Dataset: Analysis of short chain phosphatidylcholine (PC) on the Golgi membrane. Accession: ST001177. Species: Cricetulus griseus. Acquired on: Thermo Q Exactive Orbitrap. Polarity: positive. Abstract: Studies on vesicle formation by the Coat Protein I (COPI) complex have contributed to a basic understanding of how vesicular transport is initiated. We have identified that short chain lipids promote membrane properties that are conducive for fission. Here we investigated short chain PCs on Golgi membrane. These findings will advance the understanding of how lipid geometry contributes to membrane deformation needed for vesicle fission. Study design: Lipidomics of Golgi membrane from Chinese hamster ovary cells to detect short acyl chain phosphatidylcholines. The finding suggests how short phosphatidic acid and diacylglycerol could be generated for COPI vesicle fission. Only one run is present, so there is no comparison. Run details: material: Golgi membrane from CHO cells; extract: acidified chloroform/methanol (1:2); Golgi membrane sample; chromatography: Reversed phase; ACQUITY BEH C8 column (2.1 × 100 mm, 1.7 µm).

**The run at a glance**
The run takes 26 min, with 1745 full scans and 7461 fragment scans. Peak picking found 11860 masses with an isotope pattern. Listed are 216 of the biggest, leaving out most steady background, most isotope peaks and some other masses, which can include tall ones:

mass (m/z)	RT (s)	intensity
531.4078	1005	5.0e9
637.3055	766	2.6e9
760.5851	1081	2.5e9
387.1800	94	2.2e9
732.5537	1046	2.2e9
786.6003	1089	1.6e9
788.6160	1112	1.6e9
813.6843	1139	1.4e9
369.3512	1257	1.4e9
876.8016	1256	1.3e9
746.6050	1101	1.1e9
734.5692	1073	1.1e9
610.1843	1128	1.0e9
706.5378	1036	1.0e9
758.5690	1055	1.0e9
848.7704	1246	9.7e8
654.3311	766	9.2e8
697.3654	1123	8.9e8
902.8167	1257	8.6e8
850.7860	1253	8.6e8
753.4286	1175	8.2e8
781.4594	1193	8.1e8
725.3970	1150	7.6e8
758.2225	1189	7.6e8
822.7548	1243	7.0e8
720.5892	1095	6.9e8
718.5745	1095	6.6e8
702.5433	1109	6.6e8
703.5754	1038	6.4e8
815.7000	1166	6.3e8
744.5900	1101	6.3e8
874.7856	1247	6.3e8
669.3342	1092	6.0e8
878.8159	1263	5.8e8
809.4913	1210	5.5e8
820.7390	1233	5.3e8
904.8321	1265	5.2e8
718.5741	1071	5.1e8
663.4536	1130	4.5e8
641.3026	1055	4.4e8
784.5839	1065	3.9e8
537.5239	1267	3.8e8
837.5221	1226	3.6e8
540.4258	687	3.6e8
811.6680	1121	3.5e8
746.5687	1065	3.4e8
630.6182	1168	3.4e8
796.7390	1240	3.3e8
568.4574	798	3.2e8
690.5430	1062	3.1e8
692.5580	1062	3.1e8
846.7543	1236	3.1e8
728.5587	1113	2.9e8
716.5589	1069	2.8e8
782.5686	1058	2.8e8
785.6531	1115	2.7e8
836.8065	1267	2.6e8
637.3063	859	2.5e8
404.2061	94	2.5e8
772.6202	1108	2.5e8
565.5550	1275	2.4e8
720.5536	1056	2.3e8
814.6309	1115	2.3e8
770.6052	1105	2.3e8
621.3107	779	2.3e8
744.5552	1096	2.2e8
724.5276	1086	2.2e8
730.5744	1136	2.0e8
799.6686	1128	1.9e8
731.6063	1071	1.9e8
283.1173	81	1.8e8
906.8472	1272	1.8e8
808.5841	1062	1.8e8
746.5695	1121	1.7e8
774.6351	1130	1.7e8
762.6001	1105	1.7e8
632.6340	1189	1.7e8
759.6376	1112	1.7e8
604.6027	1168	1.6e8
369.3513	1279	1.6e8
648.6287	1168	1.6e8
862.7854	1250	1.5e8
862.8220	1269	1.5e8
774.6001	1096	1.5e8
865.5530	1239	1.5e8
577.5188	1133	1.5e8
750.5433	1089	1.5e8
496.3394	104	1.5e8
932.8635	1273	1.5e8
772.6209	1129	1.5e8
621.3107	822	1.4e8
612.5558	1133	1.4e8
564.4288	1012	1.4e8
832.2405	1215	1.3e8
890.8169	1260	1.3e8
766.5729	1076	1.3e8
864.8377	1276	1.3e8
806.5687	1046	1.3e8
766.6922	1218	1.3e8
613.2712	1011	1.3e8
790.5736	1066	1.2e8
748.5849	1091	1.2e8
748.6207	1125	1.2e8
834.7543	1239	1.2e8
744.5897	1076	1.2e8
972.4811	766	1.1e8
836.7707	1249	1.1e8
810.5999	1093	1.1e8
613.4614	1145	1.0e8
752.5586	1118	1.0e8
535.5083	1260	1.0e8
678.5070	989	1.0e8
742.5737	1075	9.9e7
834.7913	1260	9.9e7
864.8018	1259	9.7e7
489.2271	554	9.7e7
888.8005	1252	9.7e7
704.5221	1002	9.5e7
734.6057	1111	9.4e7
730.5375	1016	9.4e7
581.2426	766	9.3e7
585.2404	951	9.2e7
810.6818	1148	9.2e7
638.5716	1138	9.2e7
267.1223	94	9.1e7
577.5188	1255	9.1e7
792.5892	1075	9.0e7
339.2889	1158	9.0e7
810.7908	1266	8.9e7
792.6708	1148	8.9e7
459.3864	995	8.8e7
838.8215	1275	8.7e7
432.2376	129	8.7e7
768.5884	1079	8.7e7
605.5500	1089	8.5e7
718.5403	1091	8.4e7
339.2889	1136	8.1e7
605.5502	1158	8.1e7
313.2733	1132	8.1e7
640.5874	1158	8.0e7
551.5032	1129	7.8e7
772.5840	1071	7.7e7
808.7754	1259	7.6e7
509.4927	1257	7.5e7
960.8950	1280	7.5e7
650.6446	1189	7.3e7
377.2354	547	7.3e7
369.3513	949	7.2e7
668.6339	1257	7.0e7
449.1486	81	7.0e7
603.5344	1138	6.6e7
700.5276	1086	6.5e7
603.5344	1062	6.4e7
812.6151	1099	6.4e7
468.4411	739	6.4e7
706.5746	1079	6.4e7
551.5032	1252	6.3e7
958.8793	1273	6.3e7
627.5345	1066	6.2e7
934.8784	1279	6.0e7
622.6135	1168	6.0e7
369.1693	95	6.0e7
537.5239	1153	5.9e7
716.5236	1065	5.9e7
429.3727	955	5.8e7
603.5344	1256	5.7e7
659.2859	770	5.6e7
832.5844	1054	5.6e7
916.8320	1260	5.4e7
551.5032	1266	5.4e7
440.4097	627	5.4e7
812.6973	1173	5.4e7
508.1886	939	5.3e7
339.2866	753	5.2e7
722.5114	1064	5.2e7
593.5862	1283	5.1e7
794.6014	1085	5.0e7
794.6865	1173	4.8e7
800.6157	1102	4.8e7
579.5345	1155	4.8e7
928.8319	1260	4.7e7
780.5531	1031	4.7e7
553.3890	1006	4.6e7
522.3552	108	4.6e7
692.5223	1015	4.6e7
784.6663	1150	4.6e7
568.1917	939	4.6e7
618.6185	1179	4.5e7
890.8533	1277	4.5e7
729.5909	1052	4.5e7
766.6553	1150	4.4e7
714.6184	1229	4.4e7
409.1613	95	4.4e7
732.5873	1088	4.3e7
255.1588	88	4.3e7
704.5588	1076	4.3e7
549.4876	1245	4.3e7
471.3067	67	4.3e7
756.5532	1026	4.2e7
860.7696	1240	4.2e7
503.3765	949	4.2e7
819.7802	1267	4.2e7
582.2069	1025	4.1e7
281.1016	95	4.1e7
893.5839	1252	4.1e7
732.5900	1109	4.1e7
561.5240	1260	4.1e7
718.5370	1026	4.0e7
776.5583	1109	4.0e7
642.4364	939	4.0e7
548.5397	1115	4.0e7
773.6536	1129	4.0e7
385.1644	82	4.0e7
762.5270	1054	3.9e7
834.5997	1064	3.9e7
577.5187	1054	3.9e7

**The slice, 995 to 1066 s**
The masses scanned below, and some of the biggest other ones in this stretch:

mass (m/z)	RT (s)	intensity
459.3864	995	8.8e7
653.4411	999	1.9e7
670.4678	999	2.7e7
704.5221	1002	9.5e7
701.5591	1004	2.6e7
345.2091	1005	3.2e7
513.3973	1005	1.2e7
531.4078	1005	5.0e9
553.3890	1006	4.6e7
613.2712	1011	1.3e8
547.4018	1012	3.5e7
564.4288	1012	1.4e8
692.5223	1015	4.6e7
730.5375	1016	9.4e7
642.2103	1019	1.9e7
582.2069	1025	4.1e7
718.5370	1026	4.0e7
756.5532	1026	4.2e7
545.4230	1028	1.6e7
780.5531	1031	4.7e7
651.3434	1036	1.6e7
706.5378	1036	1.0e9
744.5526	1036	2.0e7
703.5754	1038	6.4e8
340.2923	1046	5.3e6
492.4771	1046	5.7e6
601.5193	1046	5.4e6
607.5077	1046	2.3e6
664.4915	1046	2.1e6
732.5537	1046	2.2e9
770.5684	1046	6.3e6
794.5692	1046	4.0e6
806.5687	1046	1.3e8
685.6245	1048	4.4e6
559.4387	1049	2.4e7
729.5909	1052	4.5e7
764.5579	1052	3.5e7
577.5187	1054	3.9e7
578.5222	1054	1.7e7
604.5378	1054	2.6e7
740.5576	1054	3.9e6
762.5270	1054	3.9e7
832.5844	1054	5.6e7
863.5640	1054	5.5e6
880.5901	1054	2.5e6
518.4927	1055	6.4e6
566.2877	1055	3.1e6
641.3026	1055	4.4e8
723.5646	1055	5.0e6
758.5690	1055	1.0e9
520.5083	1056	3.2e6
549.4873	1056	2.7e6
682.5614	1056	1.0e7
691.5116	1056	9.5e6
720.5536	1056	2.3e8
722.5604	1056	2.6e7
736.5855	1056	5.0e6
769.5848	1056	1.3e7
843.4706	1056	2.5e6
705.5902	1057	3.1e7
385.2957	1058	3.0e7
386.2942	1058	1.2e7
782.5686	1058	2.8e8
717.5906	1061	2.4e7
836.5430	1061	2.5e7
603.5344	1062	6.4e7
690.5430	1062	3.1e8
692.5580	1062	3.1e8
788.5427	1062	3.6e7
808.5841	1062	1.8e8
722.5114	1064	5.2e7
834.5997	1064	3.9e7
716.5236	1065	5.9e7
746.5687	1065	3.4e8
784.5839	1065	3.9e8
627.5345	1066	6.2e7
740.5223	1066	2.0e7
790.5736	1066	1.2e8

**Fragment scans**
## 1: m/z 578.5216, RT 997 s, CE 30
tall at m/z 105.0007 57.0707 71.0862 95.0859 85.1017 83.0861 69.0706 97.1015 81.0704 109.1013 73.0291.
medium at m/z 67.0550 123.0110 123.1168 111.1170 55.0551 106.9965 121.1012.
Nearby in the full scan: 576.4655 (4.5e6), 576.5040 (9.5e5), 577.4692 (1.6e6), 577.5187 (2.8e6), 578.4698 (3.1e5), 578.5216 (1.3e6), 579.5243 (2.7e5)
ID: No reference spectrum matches. No confident formula. Fragments with one fitting formula: 121.1012 C9H13+, 111.1170 C8H15+, 109.1013 C8H13+, 97.1015 C7H13+, 95.0859 C7H11+, 85.1017 C6H13+, 83.0861 C6H11+, 81.0704 C6H9+, 73.0291 C3H5O2+, 71.0862 C5H11+, 69.0706 C5H9+, 67.0550 C5H7+.

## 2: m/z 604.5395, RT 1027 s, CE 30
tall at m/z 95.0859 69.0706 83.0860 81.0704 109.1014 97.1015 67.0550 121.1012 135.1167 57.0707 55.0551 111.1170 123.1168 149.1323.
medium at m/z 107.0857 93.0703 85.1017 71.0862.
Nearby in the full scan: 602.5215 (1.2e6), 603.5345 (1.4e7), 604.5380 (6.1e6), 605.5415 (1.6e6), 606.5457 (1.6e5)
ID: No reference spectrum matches. No confident formula. Fragments with one fitting formula: 149.1323 C11H17+, 135.1167 C10H15+, 121.1012 C9H13+, 111.1170 C8H15+, 109.1014 C8H13+, 107.0857 C8H11+, 97.1015 C7H13+, 95.0859 C7H11+, 93.0703 C7H9+, 85.1017 C6H13+, 83.0860 C6H11+, 81.0704 C6H9+, 71.0862 C5H11+, 69.0706 C5H9+, 67.0550 C5H7+.

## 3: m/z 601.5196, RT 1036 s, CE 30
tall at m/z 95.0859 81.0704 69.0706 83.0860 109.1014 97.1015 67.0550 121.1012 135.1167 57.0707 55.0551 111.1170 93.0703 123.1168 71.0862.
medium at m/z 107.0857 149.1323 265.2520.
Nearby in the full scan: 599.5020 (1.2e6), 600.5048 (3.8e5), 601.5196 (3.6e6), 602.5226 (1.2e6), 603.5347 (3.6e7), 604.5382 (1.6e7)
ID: Ion C39H69O4+, likely [M+H-H2O]+ of C39H70O5; structure open. Likely class: Glycerolipids.
Fragment ions:
- 55.0551 C4H7+
- 57.0707 C4H9+
- 67.0550 C5H7+
- 69.0706 C5H9+
- 71.0862 C5H11+
- 81.0704 C6H9+
- 83.0860 C6H11+
- 93.0703 C7H9+
- 95.0859 C7H11+
- 97.1015 C7H13+
- 107.0857 C8H11+
- 109.1014 C8H13+
- 111.1170 C8H15+
- 121.1012 C9H13+
- 135.1167 C10H15+
- 149.1323 C11H17+

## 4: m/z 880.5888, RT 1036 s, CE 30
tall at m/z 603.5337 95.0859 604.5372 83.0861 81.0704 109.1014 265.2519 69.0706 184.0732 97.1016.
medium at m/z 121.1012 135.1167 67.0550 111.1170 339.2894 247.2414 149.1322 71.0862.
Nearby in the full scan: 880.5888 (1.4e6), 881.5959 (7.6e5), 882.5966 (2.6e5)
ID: Ion formula C45H87NO13P+; adduct and structure open. Likely class: Glycerophospholipids.
Fragment ions:
- 67.0550 C5H7+
- 69.0706 C5H9+
- 71.0862 C5H11+
- 81.0704 C6H9+
- 83.0861 C6H11+
- 95.0859 C7H11+
- 97.1016 C7H13+
- 109.1014 C8H13+
- 111.1170 C8H15+
- 121.1012 C9H13+
- 135.1167 C10H15+
- 149.1322 C11H17+
- 184.0732 C5H15NO4P+
- 339.2894 C21H39O3+
- 603.5337 C39H71O4+

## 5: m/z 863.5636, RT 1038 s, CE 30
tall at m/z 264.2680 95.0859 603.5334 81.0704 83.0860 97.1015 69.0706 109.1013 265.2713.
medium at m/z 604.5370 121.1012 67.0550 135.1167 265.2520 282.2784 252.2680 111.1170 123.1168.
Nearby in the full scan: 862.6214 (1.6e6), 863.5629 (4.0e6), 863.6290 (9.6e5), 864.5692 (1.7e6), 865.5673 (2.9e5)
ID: Best ion formula, uncertain: C45H84O13P+.
Fragment ions:
- 67.0550 C5H7+
- 69.0706 C5H9+
- 81.0704 C6H9+
- 83.0860 C6H11+
- 95.0859 C7H11+
- 97.1015 C7H13+
- 109.1013 C8H13+
- 111.1170 C8H15+
- 121.1012 C9H13+
- 135.1167 C10H15+

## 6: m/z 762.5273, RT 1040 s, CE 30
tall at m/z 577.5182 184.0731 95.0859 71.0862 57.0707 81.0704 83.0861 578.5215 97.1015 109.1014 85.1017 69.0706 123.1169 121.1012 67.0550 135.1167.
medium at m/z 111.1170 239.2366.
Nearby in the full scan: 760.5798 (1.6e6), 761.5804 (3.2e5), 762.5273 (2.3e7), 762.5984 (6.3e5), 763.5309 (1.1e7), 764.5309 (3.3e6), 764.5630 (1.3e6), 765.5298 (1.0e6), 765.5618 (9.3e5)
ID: PS 34:1, C40H76NO10P, [M+H]+; phosphatidylserine by its class-specific fragments. Only the total of carbons and double bonds is known.
Fragment ions:
- 57.0707 C4H9+
- 67.0550 C5H7+
- 69.0706 C5H9+
- 71.0862 C5H11+
- 81.0704 C6H9+
- 83.0861 C6H11+
- 85.1017 C6H13+
- 95.0859 C7H11+
- 97.1015 C7H13+
- 109.1014 C8H13+
- 111.1170 C8H15+
- 121.1012 C9H13+
- 135.1167 C10H15+
- 239.2366 C16H31O+
- 577.5182 C37H69O4+

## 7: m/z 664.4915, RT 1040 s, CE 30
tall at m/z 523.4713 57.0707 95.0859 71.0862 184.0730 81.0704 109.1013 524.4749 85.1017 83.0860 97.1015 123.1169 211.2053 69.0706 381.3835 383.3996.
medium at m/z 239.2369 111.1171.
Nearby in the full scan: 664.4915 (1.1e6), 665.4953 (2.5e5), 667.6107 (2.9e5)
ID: Ion formula C35H71NO8P+; adduct and structure open. Likely class: Glycerophospholipids.
Fragment ions:
- 57.0707 C4H9+
- 69.0706 C5H9+
- 71.0862 C5H11+
- 81.0704 C6H9+
- 83.0860 C6H11+
- 85.1017 C6H13+
- 95.0859 C7H11+
- 97.1015 C7H13+
- 109.1013 C8H13+
- 111.1171 C8H15+
- 184.0730 C5H15NO4P+
- 211.2053 C14H27O+
- 239.2369 C16H31O+
- 523.4713 C33H63O4+

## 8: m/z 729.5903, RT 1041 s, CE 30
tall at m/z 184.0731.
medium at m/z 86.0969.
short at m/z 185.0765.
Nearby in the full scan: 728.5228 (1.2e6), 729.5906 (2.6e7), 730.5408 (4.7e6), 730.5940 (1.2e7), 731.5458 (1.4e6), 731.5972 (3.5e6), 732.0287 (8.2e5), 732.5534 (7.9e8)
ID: Level 3: SM 36:2;O2 | C41H81N2O6P | [M+H]+.
Fragment ions:
- 86.0969 C5H12N+
- 184.0731 C5H15NO4P+

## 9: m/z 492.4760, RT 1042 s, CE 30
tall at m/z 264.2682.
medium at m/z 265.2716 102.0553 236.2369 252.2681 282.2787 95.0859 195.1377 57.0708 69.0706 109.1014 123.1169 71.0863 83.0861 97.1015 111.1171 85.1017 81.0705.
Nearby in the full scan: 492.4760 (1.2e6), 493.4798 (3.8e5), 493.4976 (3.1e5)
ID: Cer 18:1;O2/14:0, C32H63NO3, [M+H-H2O]+; ceramide by its class-specific fragments. Double-bond positions are not determined.
Fragment ions:
- 57.0708 C4H9+
- 69.0706 C5H9+
- 71.0863 C5H11+
- 81.0705 C6H9+
- 83.0861 C6H11+
- 85.1017 C6H13+
- 95.0859 C7H11+
- 97.1015 C7H13+
- 102.0553 C4H8NO2+
- 109.1014 C8H13+
- 111.1171 C8H15+
- 195.1377 C12H19O2+
- 236.2369 C16H30N+
- 252.2681 C17H34N+
- 264.2682 C18H34N+
- 282.2787 C18H36NO+

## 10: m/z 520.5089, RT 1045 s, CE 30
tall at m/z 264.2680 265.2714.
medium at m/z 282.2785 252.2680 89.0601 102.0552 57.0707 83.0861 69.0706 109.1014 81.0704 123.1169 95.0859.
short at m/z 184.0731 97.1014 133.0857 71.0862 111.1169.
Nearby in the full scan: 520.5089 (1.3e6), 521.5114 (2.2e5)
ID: The fragments point to ceramide: Cer 18:1;O2/16:0, C34H67NO3, [M+H-H2O]+.
Fragment ions:
- 57.0707 C4H9+
- 69.0706 C5H9+
- 81.0704 C6H9+
- 83.0861 C6H11+
- 95.0859 C7H11+
- 97.1014 C7H13+
- 102.0552 C4H8NO2+
- 109.1014 C8H13+

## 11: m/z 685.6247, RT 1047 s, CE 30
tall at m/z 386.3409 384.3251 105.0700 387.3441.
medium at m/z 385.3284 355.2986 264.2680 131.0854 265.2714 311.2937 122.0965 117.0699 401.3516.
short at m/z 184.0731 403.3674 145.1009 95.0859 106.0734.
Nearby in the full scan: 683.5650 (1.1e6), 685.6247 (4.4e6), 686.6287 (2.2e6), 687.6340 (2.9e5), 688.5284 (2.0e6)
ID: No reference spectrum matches. Tentative formulas, best first: C42H86O4P+, score 0.22. Fragments with one fitting formula: 131.0854 C10H11+, 122.0965 C8H12N+, 117.0699 C9H9+, 105.0700 C8H9+.

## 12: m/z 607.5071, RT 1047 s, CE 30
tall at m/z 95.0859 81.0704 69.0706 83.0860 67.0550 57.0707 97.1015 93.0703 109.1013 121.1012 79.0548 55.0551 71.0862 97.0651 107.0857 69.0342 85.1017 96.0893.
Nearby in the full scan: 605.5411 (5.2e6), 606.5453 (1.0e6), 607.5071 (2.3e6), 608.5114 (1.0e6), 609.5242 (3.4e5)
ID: Best ion formula, uncertain: C41H67O3+.
Fragment ions:
- 55.0551 C4H7+
- 57.0707 C4H9+
- 67.0550 C5H7+
- 69.0342 C4H5O+
- 69.0706 C5H9+
- 71.0862 C5H11+
- 79.0548 C6H7+
- 81.0704 C6H9+
- 83.0860 C6H11+
- 85.1017 C6H13+
- 93.0703 C7H9+
- 95.0859 C7H11+
- 97.0651 C6H9O+
- 97.1015 C7H13+
- 107.0857 C8H11+
- 109.1013 C8H13+
- 121.1012 C9H13+

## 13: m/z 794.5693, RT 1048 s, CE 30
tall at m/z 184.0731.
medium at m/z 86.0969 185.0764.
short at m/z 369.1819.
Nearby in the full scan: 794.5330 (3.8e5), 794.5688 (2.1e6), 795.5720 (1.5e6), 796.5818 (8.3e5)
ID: Ion formula C45H81NO8P+; adduct and structure open. Likely class: Glycerophospholipids.
Fragment ions:
- 86.0969 C5H12N+
- 184.0731 C5H15NO4P+

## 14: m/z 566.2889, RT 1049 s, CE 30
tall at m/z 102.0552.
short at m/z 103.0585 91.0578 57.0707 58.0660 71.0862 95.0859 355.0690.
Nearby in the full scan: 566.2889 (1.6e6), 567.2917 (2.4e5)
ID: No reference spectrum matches. Tentative formulas, best first: C28H44N3O7S+, score 0.30. Fragments with one fitting formula: 102.0552 C4H8NO2+.

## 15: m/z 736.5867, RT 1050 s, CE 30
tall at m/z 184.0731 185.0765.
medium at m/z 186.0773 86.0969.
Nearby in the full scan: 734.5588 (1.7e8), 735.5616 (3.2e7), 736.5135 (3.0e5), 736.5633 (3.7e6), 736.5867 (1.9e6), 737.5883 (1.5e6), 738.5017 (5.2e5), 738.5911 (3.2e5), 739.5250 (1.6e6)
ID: Tentatively the lipid PC O-32:0;O (C40H82NO8P, [M+H]+). The spectrum may be mixed.
Fragment ions:
- 86.0969 C5H12N+
- 184.0731 C5H15NO4P+

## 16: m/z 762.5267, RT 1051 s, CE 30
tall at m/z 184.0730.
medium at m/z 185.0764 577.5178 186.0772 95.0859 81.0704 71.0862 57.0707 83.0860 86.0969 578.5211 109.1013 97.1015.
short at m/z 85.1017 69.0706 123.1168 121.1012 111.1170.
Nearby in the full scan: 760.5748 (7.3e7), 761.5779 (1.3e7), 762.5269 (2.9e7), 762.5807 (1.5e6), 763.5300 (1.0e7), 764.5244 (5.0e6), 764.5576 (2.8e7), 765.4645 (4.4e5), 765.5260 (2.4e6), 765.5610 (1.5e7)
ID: [M+H]+ of PS 34:1, C40H76NO10P.
Fragment ions:
- 57.0707 C4H9+
- 69.0706 C5H9+
- 71.0862 C5H11+
- 81.0704 C6H9+
- 83.0860 C6H11+
- 85.1017 C6H13+
- 86.0969 C5H12N+
- 95.0859 C7H11+
- 97.1015 C7H13+
- 109.1013 C8H13+
- 184.0730 C5H15NO4P+

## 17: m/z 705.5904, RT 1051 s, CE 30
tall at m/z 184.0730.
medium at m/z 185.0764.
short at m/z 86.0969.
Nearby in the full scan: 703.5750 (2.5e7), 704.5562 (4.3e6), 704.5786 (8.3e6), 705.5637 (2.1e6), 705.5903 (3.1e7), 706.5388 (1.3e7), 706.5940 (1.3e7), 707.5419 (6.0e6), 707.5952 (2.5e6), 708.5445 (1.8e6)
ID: Fragments are those of a sphingomyelin. Mass fits SM 34:0;O2, C39H81N2O6P, as [M+H]+.
Fragment ions:
- 86.0969 C5H12N+
- 184.0730 C5H15NO4P+

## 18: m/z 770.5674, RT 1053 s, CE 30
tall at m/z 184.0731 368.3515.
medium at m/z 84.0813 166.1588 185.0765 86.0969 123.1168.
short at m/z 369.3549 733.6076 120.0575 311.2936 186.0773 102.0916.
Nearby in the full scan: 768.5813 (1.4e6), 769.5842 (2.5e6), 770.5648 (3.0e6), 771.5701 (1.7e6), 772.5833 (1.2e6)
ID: Best ion formula, uncertain: C43H81NO8P+. Likely class: Glycerophospholipids.
Fragment ions:
- 84.0813 C5H10N+
- 86.0969 C5H12N+
- 166.1588 C11H20N+
- 184.0731 C5H15NO4P+

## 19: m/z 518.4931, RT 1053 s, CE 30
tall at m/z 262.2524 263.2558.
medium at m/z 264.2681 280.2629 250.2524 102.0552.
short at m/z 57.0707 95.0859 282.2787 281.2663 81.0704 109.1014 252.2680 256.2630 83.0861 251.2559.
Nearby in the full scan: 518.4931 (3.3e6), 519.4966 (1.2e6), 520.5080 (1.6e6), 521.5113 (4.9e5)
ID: Ion formula C34H64NO2+; adduct and structure open.

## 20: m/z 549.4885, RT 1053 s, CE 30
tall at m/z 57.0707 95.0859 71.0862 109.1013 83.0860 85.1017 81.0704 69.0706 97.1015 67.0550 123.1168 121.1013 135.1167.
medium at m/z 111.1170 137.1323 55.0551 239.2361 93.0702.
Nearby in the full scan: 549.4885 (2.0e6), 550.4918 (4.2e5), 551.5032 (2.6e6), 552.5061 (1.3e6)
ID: Ion C35H65O4+, likely [M+H-H2O]+ of C35H66O5; structure open. Likely class: Glycerolipids.
Fragment ions:
- 55.0551 C4H7+
- 57.0707 C4H9+
- 67.0550 C5H7+
- 69.0706 C5H9+
- 71.0862 C5H11+
- 81.0704 C6H9+
- 83.0860 C6H11+
- 85.1017 C6H13+
- 93.0702 C7H9+
- 95.0859 C7H11+
- 97.1015 C7H13+
- 109.1013 C8H13+
- 111.1170 C8H15+
- 121.1013 C9H13+
- 135.1167 C10H15+
- 137.1323 C10H17+

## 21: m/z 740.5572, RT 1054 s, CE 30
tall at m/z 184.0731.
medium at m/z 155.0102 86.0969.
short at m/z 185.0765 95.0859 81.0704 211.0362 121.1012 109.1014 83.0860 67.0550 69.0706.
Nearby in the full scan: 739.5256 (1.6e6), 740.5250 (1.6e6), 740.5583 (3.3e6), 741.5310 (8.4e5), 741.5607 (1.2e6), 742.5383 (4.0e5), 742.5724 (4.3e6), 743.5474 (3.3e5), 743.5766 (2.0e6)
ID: [M+H]+ of PC O-34:4, C42H78NO7P (rule-based lipid annotation).
Fragment ions:
- 86.0969 C5H12N+
- 95.0859 C7H11+
- 155.0102 C3H8O5P+
- 184.0731 C5H15NO4P+

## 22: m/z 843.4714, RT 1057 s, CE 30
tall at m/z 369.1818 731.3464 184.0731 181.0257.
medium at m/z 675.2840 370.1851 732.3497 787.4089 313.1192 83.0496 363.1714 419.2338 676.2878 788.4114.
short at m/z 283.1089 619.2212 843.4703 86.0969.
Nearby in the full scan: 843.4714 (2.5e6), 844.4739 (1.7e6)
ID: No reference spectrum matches. No confident formula. Losses from the precursor: C4H8 to 787.4089. Fragments with one fitting formula: 83.0496 C5H7O+.

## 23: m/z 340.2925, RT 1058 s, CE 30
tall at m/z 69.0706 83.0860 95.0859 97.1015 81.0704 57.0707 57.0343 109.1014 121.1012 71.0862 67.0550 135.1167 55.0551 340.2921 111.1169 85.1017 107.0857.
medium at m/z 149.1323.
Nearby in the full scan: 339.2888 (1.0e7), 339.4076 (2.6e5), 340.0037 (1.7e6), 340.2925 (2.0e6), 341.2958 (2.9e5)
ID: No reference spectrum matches. No confident formula. Fragments with one fitting formula: 135.1167 C10H15+, 121.1012 C9H13+, 111.1169 C8H15+, 109.1014 C8H13+, 107.0857 C8H11+, 97.1015 C7H13+, 95.0859 C7H11+, 85.1017 C6H13+, 83.0860 C6H11+, 81.0704 C6H9+, 71.0862 C5H11+, 69.0706 C5H9+, 67.0550 C5H7+.

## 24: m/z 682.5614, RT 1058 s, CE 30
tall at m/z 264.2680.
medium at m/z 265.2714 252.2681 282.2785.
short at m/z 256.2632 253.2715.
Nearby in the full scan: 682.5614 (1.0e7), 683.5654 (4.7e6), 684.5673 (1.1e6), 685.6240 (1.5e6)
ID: Ion formula C40H76NO7+; adduct and structure open.

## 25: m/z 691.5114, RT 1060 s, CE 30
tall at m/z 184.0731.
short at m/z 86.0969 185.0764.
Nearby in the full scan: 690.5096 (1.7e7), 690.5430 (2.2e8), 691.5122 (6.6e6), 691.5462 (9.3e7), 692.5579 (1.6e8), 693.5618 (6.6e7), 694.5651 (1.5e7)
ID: Best ion formula, uncertain: C37H73NO8P+. The selected precursor is its M+1 isotope peak. The spectrum may be mixed.

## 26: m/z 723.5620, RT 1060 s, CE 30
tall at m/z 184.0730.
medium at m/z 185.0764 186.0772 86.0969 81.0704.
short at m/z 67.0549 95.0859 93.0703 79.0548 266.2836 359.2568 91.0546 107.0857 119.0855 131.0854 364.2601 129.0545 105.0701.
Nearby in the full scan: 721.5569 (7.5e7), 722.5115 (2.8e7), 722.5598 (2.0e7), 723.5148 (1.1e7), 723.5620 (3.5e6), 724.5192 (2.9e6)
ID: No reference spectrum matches. No confident formula. Fragments with one fitting formula: 86.0969 C5H12N+, 81.0704 C6H9+. The spectrum may be mixed.

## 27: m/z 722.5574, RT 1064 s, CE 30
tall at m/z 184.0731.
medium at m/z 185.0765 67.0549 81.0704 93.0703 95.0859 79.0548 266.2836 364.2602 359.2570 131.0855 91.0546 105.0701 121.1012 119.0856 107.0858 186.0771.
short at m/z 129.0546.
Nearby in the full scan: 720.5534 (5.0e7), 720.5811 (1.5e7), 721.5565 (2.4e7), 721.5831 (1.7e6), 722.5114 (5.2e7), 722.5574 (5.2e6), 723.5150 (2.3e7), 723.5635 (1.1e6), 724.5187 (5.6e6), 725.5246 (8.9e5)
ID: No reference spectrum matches. No confident formula. Fragments with one fitting formula: 131.0855 C10H11+, 121.1012 C9H13+, 119.0856 C9H11+, 107.0858 C8H11+, 105.0701 C8H9+, 95.0859 C7H11+, 93.0703 C7H9+, 91.0546 C7H7+, 81.0704 C6H9+, 79.0548 C6H7+, 67.0549 C5H7+. The spectrum may be mixed.

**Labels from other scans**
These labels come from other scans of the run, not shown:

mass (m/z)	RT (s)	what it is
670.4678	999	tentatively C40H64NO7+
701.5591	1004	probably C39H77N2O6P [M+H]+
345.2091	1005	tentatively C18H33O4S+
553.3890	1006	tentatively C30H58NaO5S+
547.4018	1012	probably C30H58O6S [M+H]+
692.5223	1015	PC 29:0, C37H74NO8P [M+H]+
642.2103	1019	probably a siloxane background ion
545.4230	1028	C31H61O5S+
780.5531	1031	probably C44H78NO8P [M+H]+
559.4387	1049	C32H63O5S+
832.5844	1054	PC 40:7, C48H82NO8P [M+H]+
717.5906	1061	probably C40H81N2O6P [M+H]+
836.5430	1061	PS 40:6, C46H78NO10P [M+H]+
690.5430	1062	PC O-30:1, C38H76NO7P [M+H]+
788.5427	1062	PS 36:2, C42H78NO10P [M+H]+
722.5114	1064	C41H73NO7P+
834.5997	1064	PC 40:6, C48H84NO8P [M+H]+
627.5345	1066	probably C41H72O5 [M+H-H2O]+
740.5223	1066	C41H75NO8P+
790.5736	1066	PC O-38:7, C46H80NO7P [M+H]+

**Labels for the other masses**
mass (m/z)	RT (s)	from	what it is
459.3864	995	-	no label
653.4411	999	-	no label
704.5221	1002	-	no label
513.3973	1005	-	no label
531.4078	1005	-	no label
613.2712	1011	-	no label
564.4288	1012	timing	probably [M+NH4]+ of the molecule that gives 547.4018 (C30H58O6S)
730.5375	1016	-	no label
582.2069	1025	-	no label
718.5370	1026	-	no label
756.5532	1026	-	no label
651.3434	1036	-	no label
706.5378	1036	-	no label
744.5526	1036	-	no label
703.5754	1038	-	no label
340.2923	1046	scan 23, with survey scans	probably an isotope peak of 339.2889
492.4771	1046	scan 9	Cer 18:1;O2/14:0, C32H63NO3 [M+H-H2O]+
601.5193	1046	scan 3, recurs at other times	probably C39H70O5 [M+H-H2O]+ (perhaps background, or a peak's tail)
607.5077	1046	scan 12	tentatively C41H67O3+
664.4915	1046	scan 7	C35H71NO8P+
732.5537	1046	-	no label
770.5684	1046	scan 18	tentatively C43H81NO8P+
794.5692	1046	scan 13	C45H81NO8P+
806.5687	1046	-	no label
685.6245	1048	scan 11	no label
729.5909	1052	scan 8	SM 36:2;O2, C41H81N2O6P [M+H]+
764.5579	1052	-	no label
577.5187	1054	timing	probably an in-source fragment of the molecule that gives 762.5270 (PS 34:1)
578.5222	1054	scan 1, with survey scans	probably an isotope peak of 577.5187
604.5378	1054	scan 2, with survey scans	probably an isotope peak of 603.5344
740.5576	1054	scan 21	PC O-34:4, C42H78NO7P [M+H]+
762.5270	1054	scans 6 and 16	PS 34:1, C40H76NO10P [M+H]+
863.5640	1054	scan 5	tentatively C45H84O13P+
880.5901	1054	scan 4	C45H87NO13P+
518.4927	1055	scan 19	probably C34H64NO2+
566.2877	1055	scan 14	no label
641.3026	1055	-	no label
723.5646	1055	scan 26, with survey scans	probably an isotope peak of 720.5536
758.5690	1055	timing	probably [M+Na]+ of the molecule that gives 736.5855 (tentatively PC O-32:0;O)
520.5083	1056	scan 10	Cer 18:1;O2/16:0, C34H67NO3 [M+H-H2O]+
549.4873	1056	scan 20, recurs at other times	probably C35H66O5 [M+H-H2O]+ (perhaps background, or a peak's tail)
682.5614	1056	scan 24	probably C40H76NO7+
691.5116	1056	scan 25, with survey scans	probably an isotope peak of 690.5085
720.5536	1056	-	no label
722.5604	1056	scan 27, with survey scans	probably an isotope peak of 720.5536
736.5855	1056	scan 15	tentatively PC O-32:0;O, C40H82NO8P [M+H]+ (the spectrum may be mixed)
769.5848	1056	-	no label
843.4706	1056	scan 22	no label
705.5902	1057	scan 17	SM 34:0;O2, C39H81N2O6P [M+H]+
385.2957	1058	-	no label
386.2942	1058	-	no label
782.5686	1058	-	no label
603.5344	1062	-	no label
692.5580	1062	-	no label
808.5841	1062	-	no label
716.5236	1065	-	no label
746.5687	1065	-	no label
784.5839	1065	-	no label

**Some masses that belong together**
- At 1012 s, 2 masses probably come from one molecule, C30H58O6S: 547.4018 [M+H]+ and 564.4288 [M+NH4]+.
- At 1054 s, 2 masses probably come from one molecule, PS 34:1 (C40H76NO10P): 762.5270 [M+H]+ and 577.5187 fragment.
- At 1056 s, 2 masses probably come from one molecule, tentatively PC O-32:0;O (C40H82NO8P): 736.5855 [M+H]+ and 758.5690 [M+Na]+.